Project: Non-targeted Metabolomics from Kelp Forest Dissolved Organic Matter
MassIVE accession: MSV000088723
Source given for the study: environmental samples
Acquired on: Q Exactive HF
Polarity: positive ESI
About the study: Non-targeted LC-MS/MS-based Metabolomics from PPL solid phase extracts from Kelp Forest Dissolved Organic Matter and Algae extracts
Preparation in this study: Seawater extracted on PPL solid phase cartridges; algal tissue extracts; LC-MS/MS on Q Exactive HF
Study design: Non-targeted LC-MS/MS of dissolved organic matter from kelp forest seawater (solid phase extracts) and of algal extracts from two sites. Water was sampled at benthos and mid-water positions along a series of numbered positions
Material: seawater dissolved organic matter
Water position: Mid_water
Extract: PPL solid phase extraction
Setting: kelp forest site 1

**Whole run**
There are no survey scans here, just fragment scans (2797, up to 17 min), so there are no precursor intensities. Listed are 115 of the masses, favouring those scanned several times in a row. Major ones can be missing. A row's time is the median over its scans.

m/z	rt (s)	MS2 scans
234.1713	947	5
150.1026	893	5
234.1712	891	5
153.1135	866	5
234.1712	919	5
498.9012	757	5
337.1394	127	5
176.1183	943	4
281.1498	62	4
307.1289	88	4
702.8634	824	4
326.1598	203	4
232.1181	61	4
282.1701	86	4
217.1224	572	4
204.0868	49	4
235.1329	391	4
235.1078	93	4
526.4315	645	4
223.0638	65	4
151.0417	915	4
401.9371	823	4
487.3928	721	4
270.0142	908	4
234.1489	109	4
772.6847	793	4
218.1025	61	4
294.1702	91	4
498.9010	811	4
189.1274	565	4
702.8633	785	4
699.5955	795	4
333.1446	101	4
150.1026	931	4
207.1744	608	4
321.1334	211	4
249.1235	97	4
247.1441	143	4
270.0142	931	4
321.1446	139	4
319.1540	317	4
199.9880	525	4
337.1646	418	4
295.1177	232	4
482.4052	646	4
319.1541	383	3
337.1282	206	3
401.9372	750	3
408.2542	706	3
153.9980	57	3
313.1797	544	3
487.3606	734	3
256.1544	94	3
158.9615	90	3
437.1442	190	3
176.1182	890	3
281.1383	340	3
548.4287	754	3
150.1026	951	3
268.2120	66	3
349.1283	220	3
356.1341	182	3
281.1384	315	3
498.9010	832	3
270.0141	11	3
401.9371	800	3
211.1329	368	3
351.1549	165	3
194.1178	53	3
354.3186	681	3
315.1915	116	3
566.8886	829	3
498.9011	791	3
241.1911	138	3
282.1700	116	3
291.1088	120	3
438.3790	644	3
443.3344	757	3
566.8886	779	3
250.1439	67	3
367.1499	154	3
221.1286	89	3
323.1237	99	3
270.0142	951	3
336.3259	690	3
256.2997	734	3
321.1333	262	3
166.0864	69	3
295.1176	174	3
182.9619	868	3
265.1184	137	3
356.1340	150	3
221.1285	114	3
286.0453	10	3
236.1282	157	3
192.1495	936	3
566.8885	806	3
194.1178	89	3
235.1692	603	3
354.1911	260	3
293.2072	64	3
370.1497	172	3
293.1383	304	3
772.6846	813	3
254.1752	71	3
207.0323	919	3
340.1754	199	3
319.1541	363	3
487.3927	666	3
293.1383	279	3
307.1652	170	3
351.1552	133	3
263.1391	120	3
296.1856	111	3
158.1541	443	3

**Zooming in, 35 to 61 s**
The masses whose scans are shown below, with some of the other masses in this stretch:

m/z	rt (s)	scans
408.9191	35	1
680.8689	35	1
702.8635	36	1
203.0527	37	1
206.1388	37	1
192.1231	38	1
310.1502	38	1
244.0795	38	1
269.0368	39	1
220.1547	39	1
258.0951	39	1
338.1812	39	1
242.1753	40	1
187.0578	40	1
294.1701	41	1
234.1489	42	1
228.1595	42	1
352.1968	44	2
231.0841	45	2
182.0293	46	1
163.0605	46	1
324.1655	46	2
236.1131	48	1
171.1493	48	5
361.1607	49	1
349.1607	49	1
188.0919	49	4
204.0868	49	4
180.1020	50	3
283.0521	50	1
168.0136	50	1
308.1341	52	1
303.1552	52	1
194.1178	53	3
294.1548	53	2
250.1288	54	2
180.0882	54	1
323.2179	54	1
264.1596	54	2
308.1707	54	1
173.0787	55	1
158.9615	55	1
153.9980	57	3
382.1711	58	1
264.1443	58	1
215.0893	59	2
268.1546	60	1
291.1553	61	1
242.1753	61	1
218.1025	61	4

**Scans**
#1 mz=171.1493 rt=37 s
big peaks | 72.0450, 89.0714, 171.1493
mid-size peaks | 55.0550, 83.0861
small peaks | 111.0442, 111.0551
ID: Ion C9H19N2O+, likely [M+H]+ of C9H18N2O; structure open. (p = 0.89).
Chance of each structure for C9H18N2O [M+H]+:
3-Cyclohexyl-1,1-dimethylurea, CN(C)C(=O)NC1CCCCC1, p=14%
not listed, p=86%
Peak formulas, by exact mass:
171.1493: precursor
89.0714: C3H9N2O+ loss of C6H10
83.0861: C6H11+ loss of C3H8N2O
72.0450: C3H6NO+ loss of C6H13N
55.0550: C4H7+

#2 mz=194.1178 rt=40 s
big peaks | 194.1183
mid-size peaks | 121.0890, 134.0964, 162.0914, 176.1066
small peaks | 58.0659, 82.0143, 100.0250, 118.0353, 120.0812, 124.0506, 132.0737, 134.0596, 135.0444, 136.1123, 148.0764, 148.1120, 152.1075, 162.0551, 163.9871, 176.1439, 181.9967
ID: Ion formula C11H16NO2+; adduct and structure open. (p = 1.00).
Peak formulas, by exact mass:
194.1183: precursor
176.1066: C11H14NO+ loss of H2O
162.0914: C10H12NO+ loss of CH4O
152.1075: C9H14NO+ loss of C2H2O
148.1120: C10H14N+ loss of CH2O2
148.0764: C9H10NO+ loss of C2H6O
136.1123: C9H14N+ loss of C2H2O2
135.0444: C8H7O2+ loss of C3H9N
134.0964: C9H12N+ loss of C2H4O2
134.0596: C8H8NO+ loss of C3H8O
121.0890: C8H11N+•
120.0812: C8H10N+ loss of C3H6O2
58.0659: C3H8N+

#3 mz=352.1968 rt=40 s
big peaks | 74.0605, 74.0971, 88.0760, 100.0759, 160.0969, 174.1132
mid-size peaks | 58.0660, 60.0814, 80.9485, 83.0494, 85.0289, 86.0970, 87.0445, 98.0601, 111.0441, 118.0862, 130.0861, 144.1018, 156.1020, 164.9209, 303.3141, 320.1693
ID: Ion C15H30NO8+, likely [M+H]+ of C15H29NO8; structure open. (p = 0.91). Class: Organooxygen compounds. This scan alone may not settle the call.
Peak formulas, by exact mass:
174.1132: C8H16NO3+
160.0969: C7H14NO3+
156.1020: C8H14NO2+
144.1018: C7H14NO2+
130.0861: C6H12NO2+
118.0862: C5H12NO2+
111.0441: C6H7O2+
100.0759: C5H10NO+
98.0601: C5H8NO+
88.0760: C4H10NO+
87.0445: C4H7O2+
86.0970: C5H12N+
85.0289: C4H5O2+
83.0494: C5H7O+
74.0971: C4H12N+
74.0605: C3H8NO+
60.0814: C3H10N+
58.0660: C3H8N+

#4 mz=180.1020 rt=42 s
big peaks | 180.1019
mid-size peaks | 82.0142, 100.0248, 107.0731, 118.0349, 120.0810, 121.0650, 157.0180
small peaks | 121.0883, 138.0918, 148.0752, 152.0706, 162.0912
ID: Ion C10H14NO2+, likely [M+H]+ of C10H13NO2; structure open. (p = 0.71).
Peak formulas, by exact mass:
180.1019: precursor
162.0912: C10H12NO+ loss of H2O
152.0706: C8H10NO2+ loss of C2H4
148.0752: C9H10NO+ loss of CH4O
138.0918: C8H12NO+ loss of C2H2O
121.0883: C8H11N+•
121.0650: C8H9O+ loss of C2H5NO
120.0810: C8H10N+ loss of C2H4O2
107.0731: C7H9N+•

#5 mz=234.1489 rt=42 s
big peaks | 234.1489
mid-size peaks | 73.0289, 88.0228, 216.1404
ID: Ion formula C14H20NO2+; adduct and structure open.

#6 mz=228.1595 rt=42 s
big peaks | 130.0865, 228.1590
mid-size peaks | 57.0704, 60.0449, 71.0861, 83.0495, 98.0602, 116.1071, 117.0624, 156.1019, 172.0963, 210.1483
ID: Ion formula C12H22NO3+; adduct and structure open. (p = 0.98).
Chance of each structure for C12H21NO3 [M+H]+:
1-(3-methylpentanoylamino)cyclopentane-1-carboxylic acid, CCC(C)CC(=O)NC1(C(=O)O)CCCC1, p=16%
1-(hexanoylamino)cyclopentane-1-carboxylic acid, CCCCCC(=O)NC1(C(=O)O)CCCC1, p=4%
not listed, p=80%
Peak formulas, by exact mass:
228.1590: precursor
156.1019: C8H14NO2+ loss of C4H8O
130.0865: C6H12NO2+ loss of C6H10O
116.1071: C6H14NO+
98.0602: C5H8NO+
83.0495: C5H7O+
71.0861: C5H11+
60.0449: C2H6NO+
57.0704: C4H9+

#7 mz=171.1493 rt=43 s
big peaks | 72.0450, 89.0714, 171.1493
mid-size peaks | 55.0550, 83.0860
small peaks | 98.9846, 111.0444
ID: Ion C9H19N2O+, likely [M+H]+ of C9H18N2O; structure open. (p = 0.89).
Chance of each structure for C9H18N2O [M+H]+:
3-Cyclohexyl-1,1-dimethylurea, CN(C)C(=O)NC1CCCCC1, p=14%
not listed, p=86%
Peak formulas, by exact mass:
171.1493: precursor
89.0714: C3H9N2O+ loss of C6H10
83.0860: C6H11+ loss of C3H8N2O
72.0450: C3H6NO+ loss of C6H13N
55.0550: C4H7+

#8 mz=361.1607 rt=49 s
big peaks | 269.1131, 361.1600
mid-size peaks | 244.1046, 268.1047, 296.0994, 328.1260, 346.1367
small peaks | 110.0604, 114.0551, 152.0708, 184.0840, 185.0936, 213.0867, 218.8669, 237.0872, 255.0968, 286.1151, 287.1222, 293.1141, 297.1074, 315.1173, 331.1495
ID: Ion C15H25N2O8+, likely [M+H]+ of C15H24N2O8; structure open.

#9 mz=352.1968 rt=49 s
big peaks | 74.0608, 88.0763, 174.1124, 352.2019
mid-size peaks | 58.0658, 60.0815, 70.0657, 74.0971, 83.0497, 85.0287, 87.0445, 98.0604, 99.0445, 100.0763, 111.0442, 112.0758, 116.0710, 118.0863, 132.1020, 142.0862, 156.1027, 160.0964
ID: By mass alone: 156.1027 C8H14NO2+, 132.1020 C6H14NO2+, 118.0863 C5H12NO2+, 116.0710 C5H10NO2+, 112.0758 C6H10NO+, 111.0442 C6H7O2+, 100.0763 C5H10NO+, 99.0445 C5H7O2+, 98.0604 C5H8NO+, 88.0763 C4H10NO+, 87.0445 C4H7O2+, 85.0287 C4H5O2+, 83.0497 C5H7O+, 74.0971 C4H12N+, 70.0657 C4H8N+.

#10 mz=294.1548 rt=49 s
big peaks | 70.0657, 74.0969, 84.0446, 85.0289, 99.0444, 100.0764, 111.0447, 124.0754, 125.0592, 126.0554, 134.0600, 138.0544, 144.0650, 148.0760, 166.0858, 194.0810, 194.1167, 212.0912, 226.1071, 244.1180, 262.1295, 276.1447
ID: Ion C12H24NO7+, likely [M+H]+ of C12H23NO7; structure open. (p = 0.98).
Chance of each structure for C12H23NO7 [M+H]+:
COC1OC(C)C(NC(=O)C(O)CCO)C(O)C1OC, p=39%
CCC(O)C(O)C1OC(OC)(C(=O)OC)CC(O)C1N, p=7%
not listed, p=54%
Peak formulas, by exact mass:
276.1447: C12H22NO6+ loss of H2O
262.1295: C11H20NO6+ loss of CH4O
244.1180: C11H18NO5+
226.1071: C11H16NO4+
194.0810: C10H12NO3+
166.0858: C9H12NO2+
148.0760: C9H10NO+
144.0650: C6H10NO3+
138.0544: C7H8NO2+
134.0600: C8H8NO+
126.0554: C6H8NO2+
125.0592: C7H9O2+
124.0754: C7H10NO+
111.0447: C6H7O2+
100.0764: C5H10NO+
99.0444: C5H7O2+
85.0289: C4H5O2+
84.0446: C4H6NO+
74.0969: C4H12N+
70.0657: C4H8N+

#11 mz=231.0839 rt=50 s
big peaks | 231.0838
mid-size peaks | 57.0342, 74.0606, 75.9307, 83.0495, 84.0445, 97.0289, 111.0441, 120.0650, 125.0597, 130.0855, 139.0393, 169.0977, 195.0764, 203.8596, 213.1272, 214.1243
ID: Ion formula probably C8H16NaO6+. This spectrum alone may not be enough to confirm it.

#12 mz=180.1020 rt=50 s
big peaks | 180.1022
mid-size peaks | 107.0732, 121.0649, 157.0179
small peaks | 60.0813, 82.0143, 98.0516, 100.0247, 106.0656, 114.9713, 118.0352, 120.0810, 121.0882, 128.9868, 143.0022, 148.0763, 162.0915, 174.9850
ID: Ion C10H14NO2+, likely [M+H]+ of C10H13NO2; structure open. (p = 0.73).
Peak formulas, by exact mass:
180.1022: precursor
162.0915: C10H12NO+ loss of H2O
148.0763: C9H10NO+ loss of CH4O
121.0649: C8H9O+ loss of C2H5NO
120.0810: C8H10N+ loss of C2H4O2
107.0732: C7H9N+•
106.0656: C7H8N+ loss of C3H6O2
60.0813: C3H10N+

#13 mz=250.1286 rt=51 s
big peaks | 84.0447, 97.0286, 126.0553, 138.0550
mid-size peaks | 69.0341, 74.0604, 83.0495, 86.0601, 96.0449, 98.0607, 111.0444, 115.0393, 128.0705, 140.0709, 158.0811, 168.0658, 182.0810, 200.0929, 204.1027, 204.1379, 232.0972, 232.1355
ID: Ion C10H20NO6+, likely [M+H]+ of C10H19NO6; structure open. (p = 0.93). Class: Organooxygen compounds.
Peak formulas, by exact mass:
200.0929: C9H14NO4+
182.0810: C9H12NO3+
168.0658: C8H10NO3+
158.0811: C7H12NO3+ loss of C3H8O3
140.0709: C7H10NO2+
138.0550: C7H8NO2+
128.0705: C6H10NO2+
126.0553: C6H8NO2+
115.0393: C5H7O3+
111.0444: C6H7O2+
98.0607: C5H8NO+
97.0286: C5H5O2+
96.0449: C5H6NO+
86.0601: C4H8NO+
84.0447: C4H6NO+
83.0495: C5H7O+
74.0604: C3H8NO+
69.0341: C4H5O+

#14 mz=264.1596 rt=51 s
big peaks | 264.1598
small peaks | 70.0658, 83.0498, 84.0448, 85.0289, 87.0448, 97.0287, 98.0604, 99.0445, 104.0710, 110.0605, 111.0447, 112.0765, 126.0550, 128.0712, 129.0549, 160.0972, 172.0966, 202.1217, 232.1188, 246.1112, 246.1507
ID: Ion formula C15H22NO3+; adduct and structure open. (p = 0.97).
Peak formulas, by exact mass:
264.1598: precursor
172.0966: C8H14NO3+ loss of C7H8
160.0972: C7H14NO3+
129.0549: C6H9O3+
128.0712: C6H10NO2+
126.0550: C6H8NO2+
112.0765: C6H10NO+
111.0447: C6H7O2+
110.0605: C6H8NO+
104.0710: C4H10NO2+
99.0445: C5H7O2+
98.0604: C5H8NO+
97.0287: C5H5O2+
87.0448: C4H7O2+
85.0289: C4H5O2+
84.0448: C4H6NO+
83.0498: C5H7O+
70.0658: C4H8N+

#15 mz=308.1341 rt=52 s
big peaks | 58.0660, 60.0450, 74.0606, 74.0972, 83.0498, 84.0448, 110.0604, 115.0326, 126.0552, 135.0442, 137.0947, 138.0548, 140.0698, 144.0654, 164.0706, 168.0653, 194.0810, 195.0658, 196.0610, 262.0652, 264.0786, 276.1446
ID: Ion formula probably C12H22NO8+. (p = 0.84).
Chance of each structure for C12H21NO8 [M+H]+:
CCC(=O)NC1C(O)OC(CO)C(O)C1OC(C)C(=O)O, p=10%
COC1OC(CO)C(O)C(OC(C)C(=O)O)C1NC(C)=O, p=5%
not listed, p=85%
Peak formulas, by exact mass:
196.0610: C9H10NO4+
195.0658: C10H11O4+
194.0810: C10H12NO3+
168.0653: C8H10NO3+
164.0706: C9H10NO2+
144.0654: C6H10NO3+
138.0548: C7H8NO2+
135.0442: C8H7O2+
126.0552: C6H8NO2+
110.0604: C6H8NO+
84.0448: C4H6NO+
83.0498: C5H7O+
74.0972: C4H12N+
74.0606: C3H8NO+
60.0450: C2H6NO+
58.0660: C3H8N+

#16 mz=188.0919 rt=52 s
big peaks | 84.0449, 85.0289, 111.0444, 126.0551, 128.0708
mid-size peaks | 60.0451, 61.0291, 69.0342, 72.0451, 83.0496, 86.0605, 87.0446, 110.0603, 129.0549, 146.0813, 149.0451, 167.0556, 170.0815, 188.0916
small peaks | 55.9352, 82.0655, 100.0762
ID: Ion formula C8H14NO4+; adduct and structure open. (p = 1.00). Class: Organooxygen compounds.
Peak formulas, by exact mass:
188.0916: precursor
170.0815: C8H12NO3+ loss of H2O
146.0813: C6H12NO3+ loss of C2H2O
129.0549: C6H9O3+ loss of C2H5NO
128.0708: C6H10NO2+ loss of C2H4O2
126.0551: C6H8NO2+ loss of C2H6O2
111.0444: C6H7O2+ loss of C2H7NO2
110.0603: C6H8NO+ loss of C2H6O3
100.0762: C5H10NO+ loss of C3H4O3
87.0446: C4H7O2+
86.0605: C4H8NO+
85.0289: C4H5O2+
84.0449: C4H6NO+
83.0496: C5H7O+
82.0655: C5H8N+
72.0451: C3H6NO+
69.0342: C4H5O+
61.0291: C2H5O2+
60.0451: C2H6NO+

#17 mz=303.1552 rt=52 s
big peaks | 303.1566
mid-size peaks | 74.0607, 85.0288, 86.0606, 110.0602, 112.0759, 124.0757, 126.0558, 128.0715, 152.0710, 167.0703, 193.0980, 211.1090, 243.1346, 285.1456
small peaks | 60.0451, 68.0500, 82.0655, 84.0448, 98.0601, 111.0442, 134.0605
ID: Ion formula C13H23N2O6+; adduct and structure open. (p = 0.98).
Peak formulas, by exact mass:
303.1566: precursor
285.1456: C13H21N2O5+ loss of H2O
243.1346: C11H19N2O4+ loss of C2H4O2
211.1090: C10H15N2O3+ loss of C3H8O3
193.0980: C10H13N2O2+
167.0703: C9H11O3+
152.0710: C8H10NO2+
134.0605: C8H8NO+
128.0715: C6H10NO2+
126.0558: C6H8NO2+
124.0757: C7H10NO+
112.0759: C6H10NO+
111.0442: C6H7O2+
110.0602: C6H8NO+
98.0601: C5H8NO+
86.0606: C4H8NO+
85.0288: C4H5O2+
84.0448: C4H6NO+
82.0655: C5H8N+
74.0607: C3H8NO+
68.0500: C4H6N+
60.0451: C2H6NO+

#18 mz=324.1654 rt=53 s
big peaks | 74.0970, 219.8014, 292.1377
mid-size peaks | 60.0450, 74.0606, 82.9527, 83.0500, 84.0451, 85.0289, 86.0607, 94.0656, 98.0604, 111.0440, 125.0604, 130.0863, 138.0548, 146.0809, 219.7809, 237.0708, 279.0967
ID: Ion C13H26NO8+, likely [M+H]+ of C13H25NO8; structure open. This scan alone may not settle the call. (p = 0.71).
Peak formulas, by exact mass:
146.0809: C6H12NO3+
138.0548: C7H8NO2+
130.0863: C6H12NO2+
125.0604: C7H9O2+
111.0440: C6H7O2+
98.0604: C5H8NO+
94.0656: C6H8N+
86.0607: C4H8NO+
85.0289: C4H5O2+
84.0451: C4H6NO+
83.0500: C5H7O+
74.0970: C4H12N+
74.0606: C3H8NO+
60.0450: C2H6NO+

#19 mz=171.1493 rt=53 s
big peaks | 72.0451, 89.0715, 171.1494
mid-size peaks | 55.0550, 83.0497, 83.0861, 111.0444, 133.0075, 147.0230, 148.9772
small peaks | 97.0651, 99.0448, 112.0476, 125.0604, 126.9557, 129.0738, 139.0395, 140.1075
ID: [M+H]+ of C9H18N2O; best candidate, uncertain: 3-Cyclohexyl-1,1-dimethylurea, CN(C)C(=O)NC1CCCCC1. (p = 0.63).
Chance of each structure for C9H18N2O [M+H]+:
3-Cyclohexyl-1,1-dimethylurea, CN(C)C(=O)NC1CCCCC1, p=63%
not listed, p=37%
Peak formulas, by exact mass:
171.1494: precursor
140.1075: C8H14NO+ loss of CH5N
89.0715: C3H9N2O+ loss of C6H10
83.0861: C6H11+ loss of C3H8N2O
83.0497: C5H7O+ loss of C4H12N2
72.0451: C3H6NO+ loss of C6H13N
55.0550: C4H7+

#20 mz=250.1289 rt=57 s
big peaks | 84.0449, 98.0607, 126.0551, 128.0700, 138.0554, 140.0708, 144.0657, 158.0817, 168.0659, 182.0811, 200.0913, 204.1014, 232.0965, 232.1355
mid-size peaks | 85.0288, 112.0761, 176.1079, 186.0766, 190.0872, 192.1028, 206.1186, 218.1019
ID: Ion formula probably C10H20NO6+. (p = 0.52).
Chance of each structure for C10H19NO6 [M+H]+:
COC1OC(CO)C(O)C(OC)C1NC(C)=O, p=15%
COC1OC(CO)C(OC)C(O)C1NC(C)=O, p=6%
COCC1OC(OC)C(NC(C)=O)C(O)C1O, p=6%
COC1C(CO)OC(O)C(NC(C)=O)C1OC, p=6%
not listed, p=67%
Peak formulas, by exact mass:
218.1019: C9H16NO5+ loss of CH4O
200.0913: C9H14NO4+
186.0766: C8H12NO4+
182.0811: C9H12NO3+
168.0659: C8H10NO3+
158.0817: C7H12NO3+ loss of C3H8O3
144.0657: C6H10NO3+
140.0708: C7H10NO2+
138.0554: C7H8NO2+
128.0700: C6H10NO2+
126.0551: C6H8NO2+
112.0761: C6H10NO+
98.0607: C5H8NO+
85.0288: C4H5O2+
84.0449: C4H6NO+

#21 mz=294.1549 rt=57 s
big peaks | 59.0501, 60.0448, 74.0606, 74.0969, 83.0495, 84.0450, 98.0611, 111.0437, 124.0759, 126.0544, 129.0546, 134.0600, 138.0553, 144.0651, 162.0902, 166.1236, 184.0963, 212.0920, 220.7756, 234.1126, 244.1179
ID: Ion formula probably C12H24NO7+. This scan alone may not settle the call. (p = 0.79).
Chance of each structure for C12H23NO7 [M+H]+:
CC(=O)NC1C(OCCCCO)OC(CO)C(O)C1O, p=13%
COC1OC(C)C(NC(=O)C(O)CCO)C(O)C1OC, p=7%
CCOCCOC1OC(CO)C(O)C(O)C1NC(C)=O, p=5%
not listed, p=75%
Peak formulas, by exact mass:
244.1179: C11H18NO5+
212.0920: C10H14NO4+
166.1236: C10H16NO+
144.0651: C6H10NO3+
138.0553: C7H8NO2+
134.0600: C8H8NO+
129.0546: C6H9O3+
126.0544: C6H8NO2+
124.0759: C7H10NO+
111.0437: C6H7O2+
98.0611: C5H8NO+
84.0450: C4H6NO+
83.0495: C5H7O+
74.0969: C4H12N+
74.0606: C3H8NO+
60.0448: C2H6NO+
59.0501: C3H7O+

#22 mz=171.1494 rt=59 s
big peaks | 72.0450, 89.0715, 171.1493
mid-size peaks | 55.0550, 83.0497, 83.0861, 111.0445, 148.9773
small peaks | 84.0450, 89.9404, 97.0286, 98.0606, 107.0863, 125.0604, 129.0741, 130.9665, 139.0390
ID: Ion C9H19N2O+, likely [M+H]+ of C9H18N2O; structure open. (p = 0.87).
Chance of each structure for C9H18N2O [M+H]+:
3-Cyclohexyl-1,1-dimethylurea, CN(C)C(=O)NC1CCCCC1, p=14%
not listed, p=86%
Peak formulas, by exact mass:
171.1493: precursor
89.0715: C3H9N2O+ loss of C6H10
83.0861: C6H11+ loss of C3H8N2O
83.0497: C5H7O+ loss of C4H12N2
72.0450: C3H6NO+ loss of C6H13N
55.0550: C4H7+

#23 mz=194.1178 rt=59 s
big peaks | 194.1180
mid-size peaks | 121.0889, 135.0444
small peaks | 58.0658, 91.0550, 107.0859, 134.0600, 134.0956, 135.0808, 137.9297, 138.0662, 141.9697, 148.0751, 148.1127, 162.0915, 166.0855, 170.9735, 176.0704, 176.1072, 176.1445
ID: Ion C11H16NO2+, likely [M+H]+ of C11H15NO2; structure open. (p = 0.90).
Chance of each structure for C11H15NO2 [M+H]+:
1,3-Benzodioxolylbutanamine, CCC(N)Cc1ccc2c(c1)OCO2, p=9%
CNC(C)Cc1cccc(C(=O)O)c1 (in silico), p=3%
not listed, p=88%
Peak formulas, by exact mass:
194.1180: precursor
176.1072: C11H14NO+ loss of H2O
162.0915: C10H12NO+ loss of CH4O
148.1127: C10H14N+ loss of CH2O2
135.0808: C9H11O+ loss of C2H5NO
135.0444: C8H7O2+ loss of C3H9N
134.0600: C8H8NO+ loss of C3H8O
121.0889: C8H11N+•
107.0859: C8H11+ loss of C3H5NO2
91.0550: C7H7+
58.0658: C3H8N+

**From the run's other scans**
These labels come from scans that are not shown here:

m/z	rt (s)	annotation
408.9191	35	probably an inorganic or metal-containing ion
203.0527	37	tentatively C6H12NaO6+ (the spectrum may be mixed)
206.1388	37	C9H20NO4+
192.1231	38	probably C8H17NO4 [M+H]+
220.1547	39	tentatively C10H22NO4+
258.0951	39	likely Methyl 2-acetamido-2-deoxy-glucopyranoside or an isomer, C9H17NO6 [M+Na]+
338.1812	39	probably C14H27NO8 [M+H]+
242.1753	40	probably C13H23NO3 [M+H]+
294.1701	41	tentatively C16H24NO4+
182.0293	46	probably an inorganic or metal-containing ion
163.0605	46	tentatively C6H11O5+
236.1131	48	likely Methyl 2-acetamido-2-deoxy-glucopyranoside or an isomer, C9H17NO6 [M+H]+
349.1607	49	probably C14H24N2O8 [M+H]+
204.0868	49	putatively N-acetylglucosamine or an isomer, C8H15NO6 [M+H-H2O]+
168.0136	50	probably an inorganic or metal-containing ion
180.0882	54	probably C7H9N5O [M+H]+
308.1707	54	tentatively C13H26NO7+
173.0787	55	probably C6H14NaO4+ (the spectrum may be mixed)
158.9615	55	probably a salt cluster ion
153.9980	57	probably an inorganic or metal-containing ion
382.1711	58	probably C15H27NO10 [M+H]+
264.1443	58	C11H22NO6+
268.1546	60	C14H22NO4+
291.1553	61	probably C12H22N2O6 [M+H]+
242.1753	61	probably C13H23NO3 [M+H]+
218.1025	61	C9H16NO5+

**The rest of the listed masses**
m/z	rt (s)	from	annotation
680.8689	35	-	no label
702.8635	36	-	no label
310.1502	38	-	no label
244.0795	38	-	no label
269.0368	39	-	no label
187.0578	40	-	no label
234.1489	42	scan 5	probably C14H20NO2+
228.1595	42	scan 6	C12H22NO3+
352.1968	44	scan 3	probably C15H29NO8 [M+H]+
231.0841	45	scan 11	tentatively C8H16NaO6+
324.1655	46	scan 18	probably C13H25NO8 [M+H]+
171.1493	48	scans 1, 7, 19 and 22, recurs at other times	tentatively 3-Cyclohexyl-1,1-dimethylurea, C9H18N2O [M+H]+ (perhaps background, or a peak's tail)
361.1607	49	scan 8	probably C15H24N2O8 [M+H]+
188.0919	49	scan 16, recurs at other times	C8H14NO4+ (perhaps background, or a peak's tail)
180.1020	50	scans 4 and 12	probably C10H13NO2 [M+H]+
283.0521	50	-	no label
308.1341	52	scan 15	tentatively C12H22NO8+
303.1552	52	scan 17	C13H23N2O6+
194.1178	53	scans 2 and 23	probably C11H15NO2 [M+H]+
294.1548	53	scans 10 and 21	probably C12H23NO7 [M+H]+
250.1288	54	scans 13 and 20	probably C10H19NO6 [M+H]+
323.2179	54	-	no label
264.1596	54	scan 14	C15H22NO3+
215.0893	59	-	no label